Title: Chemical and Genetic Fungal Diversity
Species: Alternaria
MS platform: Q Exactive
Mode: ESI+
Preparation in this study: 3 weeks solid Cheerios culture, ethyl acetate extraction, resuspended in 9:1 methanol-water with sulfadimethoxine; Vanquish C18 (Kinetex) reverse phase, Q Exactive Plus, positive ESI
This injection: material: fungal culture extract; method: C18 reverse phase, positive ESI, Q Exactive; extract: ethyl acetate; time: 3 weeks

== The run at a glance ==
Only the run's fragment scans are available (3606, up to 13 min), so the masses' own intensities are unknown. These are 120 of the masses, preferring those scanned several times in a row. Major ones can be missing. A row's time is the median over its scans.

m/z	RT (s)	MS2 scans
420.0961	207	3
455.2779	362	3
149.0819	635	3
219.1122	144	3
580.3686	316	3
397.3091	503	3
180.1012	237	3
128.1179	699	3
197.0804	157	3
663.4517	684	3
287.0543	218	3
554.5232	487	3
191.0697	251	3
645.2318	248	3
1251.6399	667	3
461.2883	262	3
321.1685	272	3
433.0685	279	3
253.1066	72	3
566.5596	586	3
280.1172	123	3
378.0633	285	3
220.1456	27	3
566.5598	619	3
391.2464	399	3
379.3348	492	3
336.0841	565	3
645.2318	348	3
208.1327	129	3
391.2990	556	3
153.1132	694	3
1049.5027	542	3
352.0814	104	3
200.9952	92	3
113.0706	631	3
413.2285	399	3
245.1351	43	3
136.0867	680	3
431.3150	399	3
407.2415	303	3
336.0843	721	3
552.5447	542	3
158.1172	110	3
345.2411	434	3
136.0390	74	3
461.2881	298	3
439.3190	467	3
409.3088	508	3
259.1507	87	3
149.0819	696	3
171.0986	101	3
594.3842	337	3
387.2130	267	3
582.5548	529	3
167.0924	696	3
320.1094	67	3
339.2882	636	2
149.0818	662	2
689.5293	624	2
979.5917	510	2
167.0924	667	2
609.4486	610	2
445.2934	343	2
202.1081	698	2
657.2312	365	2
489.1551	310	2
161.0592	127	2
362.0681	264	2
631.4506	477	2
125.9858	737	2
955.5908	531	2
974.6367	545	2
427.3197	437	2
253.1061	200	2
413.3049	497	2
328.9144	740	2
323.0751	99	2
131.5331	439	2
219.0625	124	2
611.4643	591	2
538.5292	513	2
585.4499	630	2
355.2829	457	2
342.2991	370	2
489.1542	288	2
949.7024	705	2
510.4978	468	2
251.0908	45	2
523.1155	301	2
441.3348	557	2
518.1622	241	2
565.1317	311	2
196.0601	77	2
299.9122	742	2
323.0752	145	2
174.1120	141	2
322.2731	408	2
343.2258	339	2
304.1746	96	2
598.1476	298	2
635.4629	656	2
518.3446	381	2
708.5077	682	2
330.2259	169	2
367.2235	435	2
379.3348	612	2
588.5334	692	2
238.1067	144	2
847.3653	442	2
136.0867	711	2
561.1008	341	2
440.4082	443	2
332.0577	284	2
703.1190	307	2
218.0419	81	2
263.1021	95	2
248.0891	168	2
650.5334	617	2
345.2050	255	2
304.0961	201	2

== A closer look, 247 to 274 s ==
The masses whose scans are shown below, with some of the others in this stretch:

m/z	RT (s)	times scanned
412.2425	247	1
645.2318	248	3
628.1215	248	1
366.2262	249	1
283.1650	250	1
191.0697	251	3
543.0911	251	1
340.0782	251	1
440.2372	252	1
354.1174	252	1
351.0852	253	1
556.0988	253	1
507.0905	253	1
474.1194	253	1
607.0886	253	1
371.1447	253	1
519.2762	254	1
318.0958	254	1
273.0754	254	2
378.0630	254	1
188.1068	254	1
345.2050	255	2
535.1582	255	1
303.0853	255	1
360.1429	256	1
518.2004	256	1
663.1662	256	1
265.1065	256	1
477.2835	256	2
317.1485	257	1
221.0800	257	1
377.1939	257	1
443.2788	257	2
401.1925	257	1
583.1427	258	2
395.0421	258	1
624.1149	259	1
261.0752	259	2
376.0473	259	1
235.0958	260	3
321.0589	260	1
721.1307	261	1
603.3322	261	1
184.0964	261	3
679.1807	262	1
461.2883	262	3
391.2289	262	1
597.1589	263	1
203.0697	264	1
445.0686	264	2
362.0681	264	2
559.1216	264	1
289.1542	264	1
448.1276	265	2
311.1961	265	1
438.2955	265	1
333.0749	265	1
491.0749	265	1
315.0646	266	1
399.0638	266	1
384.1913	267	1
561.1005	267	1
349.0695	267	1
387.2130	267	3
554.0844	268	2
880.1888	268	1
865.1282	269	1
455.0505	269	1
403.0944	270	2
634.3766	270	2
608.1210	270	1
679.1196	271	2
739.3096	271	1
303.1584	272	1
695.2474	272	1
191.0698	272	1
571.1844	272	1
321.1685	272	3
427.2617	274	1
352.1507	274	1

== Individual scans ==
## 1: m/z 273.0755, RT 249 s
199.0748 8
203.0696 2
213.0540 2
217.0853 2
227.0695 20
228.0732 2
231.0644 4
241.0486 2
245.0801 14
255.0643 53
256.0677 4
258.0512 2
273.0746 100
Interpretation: Ion formula C15H13O5+; adduct and structure open. Confidence 1.00.

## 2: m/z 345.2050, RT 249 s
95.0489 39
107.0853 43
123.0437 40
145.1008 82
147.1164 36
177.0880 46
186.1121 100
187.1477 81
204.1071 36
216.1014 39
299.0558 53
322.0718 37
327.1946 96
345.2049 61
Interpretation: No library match. Formula: undetermined. Mass differences fit H2O to 327.1946. Fragments with one fitting formula: 147.1164 C11H15+, 145.1008 C11H13+, 123.0437 C7H7O2+, 107.0853 C8H11+, 95.0489 C6H7O+.

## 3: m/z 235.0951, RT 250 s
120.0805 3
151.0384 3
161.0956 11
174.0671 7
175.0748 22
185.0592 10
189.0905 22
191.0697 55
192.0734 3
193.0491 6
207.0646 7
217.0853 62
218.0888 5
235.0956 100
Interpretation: Ion C13H15O4+, likely [M+H]+ of C13H14O4; structure open. Confidence 0.82.

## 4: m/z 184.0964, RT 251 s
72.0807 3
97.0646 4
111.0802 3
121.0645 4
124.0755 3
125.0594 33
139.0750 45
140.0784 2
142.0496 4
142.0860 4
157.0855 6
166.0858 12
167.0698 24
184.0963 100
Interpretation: Ion C9H14NO3+, likely [M+H]+ of C9H13NO3; structure open. Confidence 0.93.
Structure candidates for C9H13NO3 [M+H]+, most likely first:
- 0.15 3-Aipta, CC(=O)C1=C(O)C(C(C)C)NC1=O
- 0.85 other

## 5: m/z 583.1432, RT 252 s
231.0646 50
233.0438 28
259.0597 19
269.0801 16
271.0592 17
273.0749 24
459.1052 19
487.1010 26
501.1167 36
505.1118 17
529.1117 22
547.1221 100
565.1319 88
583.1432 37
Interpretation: Ion formula C29H27O13+; adduct and structure open. Confidence 0.99.

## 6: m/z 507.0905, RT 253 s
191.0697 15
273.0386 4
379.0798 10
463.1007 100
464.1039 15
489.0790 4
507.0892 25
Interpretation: Tentative composition C26H19O11+. Confidence 0.68.

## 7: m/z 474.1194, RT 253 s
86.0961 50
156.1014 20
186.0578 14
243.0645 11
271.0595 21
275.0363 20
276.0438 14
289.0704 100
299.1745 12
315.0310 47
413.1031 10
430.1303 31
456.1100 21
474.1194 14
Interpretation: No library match. Candidate ion formulas, none certain: C23H24NO8S+, score 0.29. Mass differences fit H2O to 456.1100, CO2 to 430.1303. Fragments with one fitting formula: 156.1014 C8H14NO2+, 86.0961 C5H12N+. Possible markers: 86.0961 (leucine or isoleucine immonium).

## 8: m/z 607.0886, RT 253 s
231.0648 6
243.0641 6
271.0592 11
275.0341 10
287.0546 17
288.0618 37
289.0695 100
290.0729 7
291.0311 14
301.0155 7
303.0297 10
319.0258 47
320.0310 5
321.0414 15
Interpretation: Ion C30H23O12S+, likely [M+H]+ of C30H22O12S; structure open. Confidence 0.81.

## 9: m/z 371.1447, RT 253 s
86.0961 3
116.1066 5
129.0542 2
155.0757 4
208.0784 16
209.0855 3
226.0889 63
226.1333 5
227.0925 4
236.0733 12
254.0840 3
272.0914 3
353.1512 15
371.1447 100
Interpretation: Ion formula C19H24NaO6+; adduct and structure open. A better scan would help confirm this. Much of the strong signal is not assigned to this ion.

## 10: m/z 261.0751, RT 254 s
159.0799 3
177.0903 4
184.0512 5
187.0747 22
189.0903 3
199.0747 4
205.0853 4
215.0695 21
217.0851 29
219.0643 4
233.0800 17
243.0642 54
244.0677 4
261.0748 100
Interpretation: Ion formula C14H13O5+; adduct and structure open. Confidence 1.00.

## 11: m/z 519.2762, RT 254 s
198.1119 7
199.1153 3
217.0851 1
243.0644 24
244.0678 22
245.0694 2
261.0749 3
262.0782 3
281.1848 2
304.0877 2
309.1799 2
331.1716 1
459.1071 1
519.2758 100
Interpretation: Tentative composition C24H40N4NaO7+. A better scan would help confirm this. Confidence 0.68.

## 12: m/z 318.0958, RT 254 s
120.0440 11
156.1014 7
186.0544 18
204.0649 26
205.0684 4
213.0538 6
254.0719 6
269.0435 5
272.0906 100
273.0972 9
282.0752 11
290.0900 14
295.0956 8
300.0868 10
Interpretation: Ion C16H16NO6+, likely [M+H]+ of C16H15NO6; structure open. A better scan would help confirm this. Confidence 0.73.

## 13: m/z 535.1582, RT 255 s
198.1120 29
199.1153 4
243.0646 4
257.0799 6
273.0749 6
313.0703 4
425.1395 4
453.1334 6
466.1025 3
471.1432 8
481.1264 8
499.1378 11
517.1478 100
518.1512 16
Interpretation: Level 4: C20H21F2N10O6+.

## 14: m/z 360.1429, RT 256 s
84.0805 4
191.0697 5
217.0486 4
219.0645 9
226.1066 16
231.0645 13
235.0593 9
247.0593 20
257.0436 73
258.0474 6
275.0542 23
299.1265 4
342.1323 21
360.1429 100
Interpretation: Ion C19H22NO6+, likely [M+H]+ of C19H21NO6; structure open. Confidence 0.82.

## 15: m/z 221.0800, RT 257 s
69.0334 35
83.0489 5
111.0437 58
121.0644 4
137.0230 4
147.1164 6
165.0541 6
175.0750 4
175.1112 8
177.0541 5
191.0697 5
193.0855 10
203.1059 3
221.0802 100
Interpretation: Ion formula C12H13O4+; adduct and structure open. Confidence 0.99.

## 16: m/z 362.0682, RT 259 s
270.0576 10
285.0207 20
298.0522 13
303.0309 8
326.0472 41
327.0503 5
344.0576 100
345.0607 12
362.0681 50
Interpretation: Ion formula C17H16NO6S+; adduct and structure open. Confidence 0.95.

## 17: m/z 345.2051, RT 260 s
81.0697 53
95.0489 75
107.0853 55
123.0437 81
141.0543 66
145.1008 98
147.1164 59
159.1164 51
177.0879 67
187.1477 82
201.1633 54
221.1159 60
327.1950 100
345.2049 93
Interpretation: Ion formula C21H29O4+; adduct and structure open. Confidence 1.00.

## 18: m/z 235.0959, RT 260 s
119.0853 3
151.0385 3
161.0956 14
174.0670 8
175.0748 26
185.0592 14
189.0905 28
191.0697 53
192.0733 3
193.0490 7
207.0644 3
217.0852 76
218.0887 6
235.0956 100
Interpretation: Ion C13H15O4+, likely [M+H]+ of C13H14O4; structure open. Confidence 0.83.

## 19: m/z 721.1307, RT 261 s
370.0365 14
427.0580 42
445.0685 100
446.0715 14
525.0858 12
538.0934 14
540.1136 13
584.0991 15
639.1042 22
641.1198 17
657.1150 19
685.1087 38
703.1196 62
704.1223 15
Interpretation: Ion C28H33BrF3N4O10+; neutral C28H32BrF3N4O10, RDBE 13; structure open.

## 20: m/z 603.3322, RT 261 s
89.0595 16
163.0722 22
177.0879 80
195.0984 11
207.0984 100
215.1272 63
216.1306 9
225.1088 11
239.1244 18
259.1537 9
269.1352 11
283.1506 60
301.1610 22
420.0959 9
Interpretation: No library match. Formula: undetermined. Fragments with one fitting formula: 89.0595 C4H9O2+. Possible markers: 89.0595 (polyethylene glycol unit).

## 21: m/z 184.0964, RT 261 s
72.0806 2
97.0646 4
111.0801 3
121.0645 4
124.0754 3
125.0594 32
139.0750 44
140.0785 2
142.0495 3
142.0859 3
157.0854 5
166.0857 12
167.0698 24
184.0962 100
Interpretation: Ion C9H14NO3+, likely [M+H]+ of C9H13NO3; structure open. Confidence 0.93.
Structure candidates for C9H13NO3 [M+H]+, most likely first:
- 0.15 3-Aipta, CC(=O)C1=C(O)C(C(C)C)NC1=O
- 0.85 other

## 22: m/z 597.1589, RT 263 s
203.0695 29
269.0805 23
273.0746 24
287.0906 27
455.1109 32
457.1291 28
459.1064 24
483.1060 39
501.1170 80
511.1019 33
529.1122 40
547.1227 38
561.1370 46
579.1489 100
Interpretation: Ion C30H29O13+, likely [M+H]+ of C30H28O13; structure open. Confidence 0.96.

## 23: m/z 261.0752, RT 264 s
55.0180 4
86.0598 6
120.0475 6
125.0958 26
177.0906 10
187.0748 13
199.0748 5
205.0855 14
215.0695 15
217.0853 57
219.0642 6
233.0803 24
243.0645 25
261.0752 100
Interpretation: Ion formula C14H13O5+; adduct and structure open. Confidence 1.00.

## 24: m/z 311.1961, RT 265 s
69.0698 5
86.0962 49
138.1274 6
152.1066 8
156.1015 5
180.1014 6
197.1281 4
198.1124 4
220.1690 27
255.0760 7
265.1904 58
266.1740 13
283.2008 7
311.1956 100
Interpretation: Tentative composition C16H27N2O4+. A better scan would help confirm this. Confidence 0.65.

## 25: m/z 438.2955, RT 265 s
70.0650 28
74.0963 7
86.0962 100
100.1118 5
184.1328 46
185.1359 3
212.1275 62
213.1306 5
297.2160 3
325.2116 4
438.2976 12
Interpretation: Ion C23H40N3O5+, likely [M+H]+ of C23H39N3O5; structure open. Confidence 0.82. Class: Peptidomimetics.

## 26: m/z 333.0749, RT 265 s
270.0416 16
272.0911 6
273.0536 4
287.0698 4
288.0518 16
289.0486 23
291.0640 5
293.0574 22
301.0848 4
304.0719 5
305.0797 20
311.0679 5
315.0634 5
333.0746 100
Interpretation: Tentative composition C20H13O5+. A better scan would help confirm this.

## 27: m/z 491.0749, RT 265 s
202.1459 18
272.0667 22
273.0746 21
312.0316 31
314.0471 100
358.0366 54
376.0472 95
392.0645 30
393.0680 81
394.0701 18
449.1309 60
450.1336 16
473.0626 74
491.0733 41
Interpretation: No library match. Formula: undetermined.

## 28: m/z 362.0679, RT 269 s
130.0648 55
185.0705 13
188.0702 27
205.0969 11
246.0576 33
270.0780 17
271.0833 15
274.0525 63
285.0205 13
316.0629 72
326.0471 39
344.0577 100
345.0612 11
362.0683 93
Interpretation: Ion C17H16NO6S+, likely [M+H]+ of C17H15NO6S; structure open. A better scan would help confirm this. Confidence 0.76.

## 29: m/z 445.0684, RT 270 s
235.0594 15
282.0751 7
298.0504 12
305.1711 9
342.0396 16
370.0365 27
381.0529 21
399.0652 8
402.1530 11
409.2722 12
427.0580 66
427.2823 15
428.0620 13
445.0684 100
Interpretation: Tentative composition C20H17N2O8S+. Confidence 0.81.

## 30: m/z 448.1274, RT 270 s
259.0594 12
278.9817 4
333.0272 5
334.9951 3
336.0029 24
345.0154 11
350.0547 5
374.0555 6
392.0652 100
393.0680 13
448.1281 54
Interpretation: Reads as metal adduct ion. Confidence 0.50.

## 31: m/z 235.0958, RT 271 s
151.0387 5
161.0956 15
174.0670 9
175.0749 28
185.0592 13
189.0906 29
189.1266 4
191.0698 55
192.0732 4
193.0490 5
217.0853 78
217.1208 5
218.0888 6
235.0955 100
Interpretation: Ion C13H15O4+, likely [M+H]+ of C13H14O4; structure open. Confidence 0.83.

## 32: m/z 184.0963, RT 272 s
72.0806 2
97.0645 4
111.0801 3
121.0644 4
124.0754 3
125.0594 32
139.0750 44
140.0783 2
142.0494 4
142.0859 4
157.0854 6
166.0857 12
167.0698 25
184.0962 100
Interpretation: Ion C9H14NO3+, likely [M+H]+ of C9H13NO3; structure open. Confidence 0.93.
Structure candidates for C9H13NO3 [M+H]+, most likely first:
- 0.15 3-Aipta, CC(=O)C1=C(O)C(C(C)C)NC1=O
- 0.85 other

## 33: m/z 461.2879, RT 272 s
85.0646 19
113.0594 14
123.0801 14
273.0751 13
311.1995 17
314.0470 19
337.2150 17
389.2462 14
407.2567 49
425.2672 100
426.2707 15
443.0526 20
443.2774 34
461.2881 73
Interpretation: Ion C27H41O6+, likely [M+H]+ of C27H40O6; structure open. Confidence 0.78. Class: Steroids and steroid derivatives.

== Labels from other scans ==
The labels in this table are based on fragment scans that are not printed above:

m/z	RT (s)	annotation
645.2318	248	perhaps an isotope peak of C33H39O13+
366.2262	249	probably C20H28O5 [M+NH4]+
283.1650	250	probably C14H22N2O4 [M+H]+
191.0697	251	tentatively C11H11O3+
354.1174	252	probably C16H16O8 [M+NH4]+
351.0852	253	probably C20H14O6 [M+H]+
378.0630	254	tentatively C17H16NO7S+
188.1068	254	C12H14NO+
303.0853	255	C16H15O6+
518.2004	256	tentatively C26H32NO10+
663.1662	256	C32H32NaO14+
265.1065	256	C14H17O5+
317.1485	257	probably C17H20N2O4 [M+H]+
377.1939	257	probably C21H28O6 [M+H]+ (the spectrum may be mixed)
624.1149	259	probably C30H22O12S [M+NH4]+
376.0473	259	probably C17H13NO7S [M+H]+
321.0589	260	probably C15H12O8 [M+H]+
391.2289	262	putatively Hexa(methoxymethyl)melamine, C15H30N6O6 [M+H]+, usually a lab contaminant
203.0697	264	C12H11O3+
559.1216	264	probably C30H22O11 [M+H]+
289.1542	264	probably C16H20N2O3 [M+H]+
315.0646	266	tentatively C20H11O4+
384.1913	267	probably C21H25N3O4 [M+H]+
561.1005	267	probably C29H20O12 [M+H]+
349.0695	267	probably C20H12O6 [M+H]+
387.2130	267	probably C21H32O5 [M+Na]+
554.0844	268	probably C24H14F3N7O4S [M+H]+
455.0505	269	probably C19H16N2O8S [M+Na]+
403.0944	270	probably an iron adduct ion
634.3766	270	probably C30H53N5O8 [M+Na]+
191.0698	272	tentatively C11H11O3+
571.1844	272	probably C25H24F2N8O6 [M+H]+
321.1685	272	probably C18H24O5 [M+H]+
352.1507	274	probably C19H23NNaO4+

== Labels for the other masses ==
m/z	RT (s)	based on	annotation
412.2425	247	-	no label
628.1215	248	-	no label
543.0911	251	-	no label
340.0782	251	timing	probably [M+Na]+ of the molecule that gives 318.0958 (C16H15NO6)
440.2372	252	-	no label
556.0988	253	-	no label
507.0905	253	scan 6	tentatively C26H19O11+
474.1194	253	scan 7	no label
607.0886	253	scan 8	probably C30H22O12S [M+H]+
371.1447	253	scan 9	probably C19H24NaO6+ (the spectrum may be mixed)
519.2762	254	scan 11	tentatively C24H40N4NaO7+
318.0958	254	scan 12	probably C16H15NO6 [M+H]+
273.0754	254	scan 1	C15H13O5+
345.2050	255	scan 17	C21H29O4+
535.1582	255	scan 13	C20H21F2N10O6+
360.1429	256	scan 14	probably C19H21NO6 [M+H]+
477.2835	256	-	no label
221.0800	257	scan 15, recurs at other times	C12H13O4+ (perhaps background, or a peak's tail)
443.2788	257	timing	probably [M+H-H2O]+ of the molecule that gives 461.2883 (C27H40O6)
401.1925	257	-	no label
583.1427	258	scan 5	C29H27O13+
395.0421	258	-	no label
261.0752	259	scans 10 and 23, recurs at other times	C14H13O5+ (perhaps background, or a peak's tail)
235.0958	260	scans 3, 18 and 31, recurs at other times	probably C13H14O4 [M+H]+ (perhaps background, or a peak's tail)
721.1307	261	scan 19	C28H33BrF3N4O10+
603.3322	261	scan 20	no label
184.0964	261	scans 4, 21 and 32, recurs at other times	probably C9H13NO3 [M+H]+ (perhaps background, or a peak's tail)
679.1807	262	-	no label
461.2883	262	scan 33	probably C27H40O6 [M+H]+
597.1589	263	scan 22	probably C30H28O13 [M+H]+
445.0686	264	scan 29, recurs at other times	tentatively C20H17N2O8S+ (perhaps background, or a peak's tail)
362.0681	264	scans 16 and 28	probably C17H15NO6S [M+H]+
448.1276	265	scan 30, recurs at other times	probably a metal adduct ion (perhaps background, or a peak's tail)
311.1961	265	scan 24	tentatively C16H27N2O4+
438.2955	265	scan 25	probably C23H39N3O5 [M+H]+
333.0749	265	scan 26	tentatively C20H13O5+
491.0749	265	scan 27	no label
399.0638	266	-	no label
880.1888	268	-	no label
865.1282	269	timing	probably [2M+H]+ of the molecule that gives 455.0505 (C19H16N2O8S)
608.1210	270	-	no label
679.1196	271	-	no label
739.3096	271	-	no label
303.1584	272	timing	probably [M+H-H2O]+ of the molecule that gives 321.1685 (C18H24O5)
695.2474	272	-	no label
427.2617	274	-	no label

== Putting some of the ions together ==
- At 254 s, 2 masses probably come from one molecule, C16H15NO6: 318.0958 [M+H]+ and 340.0782 [M+Na]+.
- At 262 s, 2 masses probably come from one molecule, C27H40O6: 461.2883 [M+H]+ and 443.2788 [M+H-H2O]+.
- At 269 s, 2 masses probably come from one molecule, C19H16N2O8S: 455.0505 [M+Na]+ and 865.1282 [2M+H]+.
- At 272 s, 2 masses probably come from one molecule, C18H24O5: 321.1685 [M+H]+ and 303.1584 [M+H-H2O]+.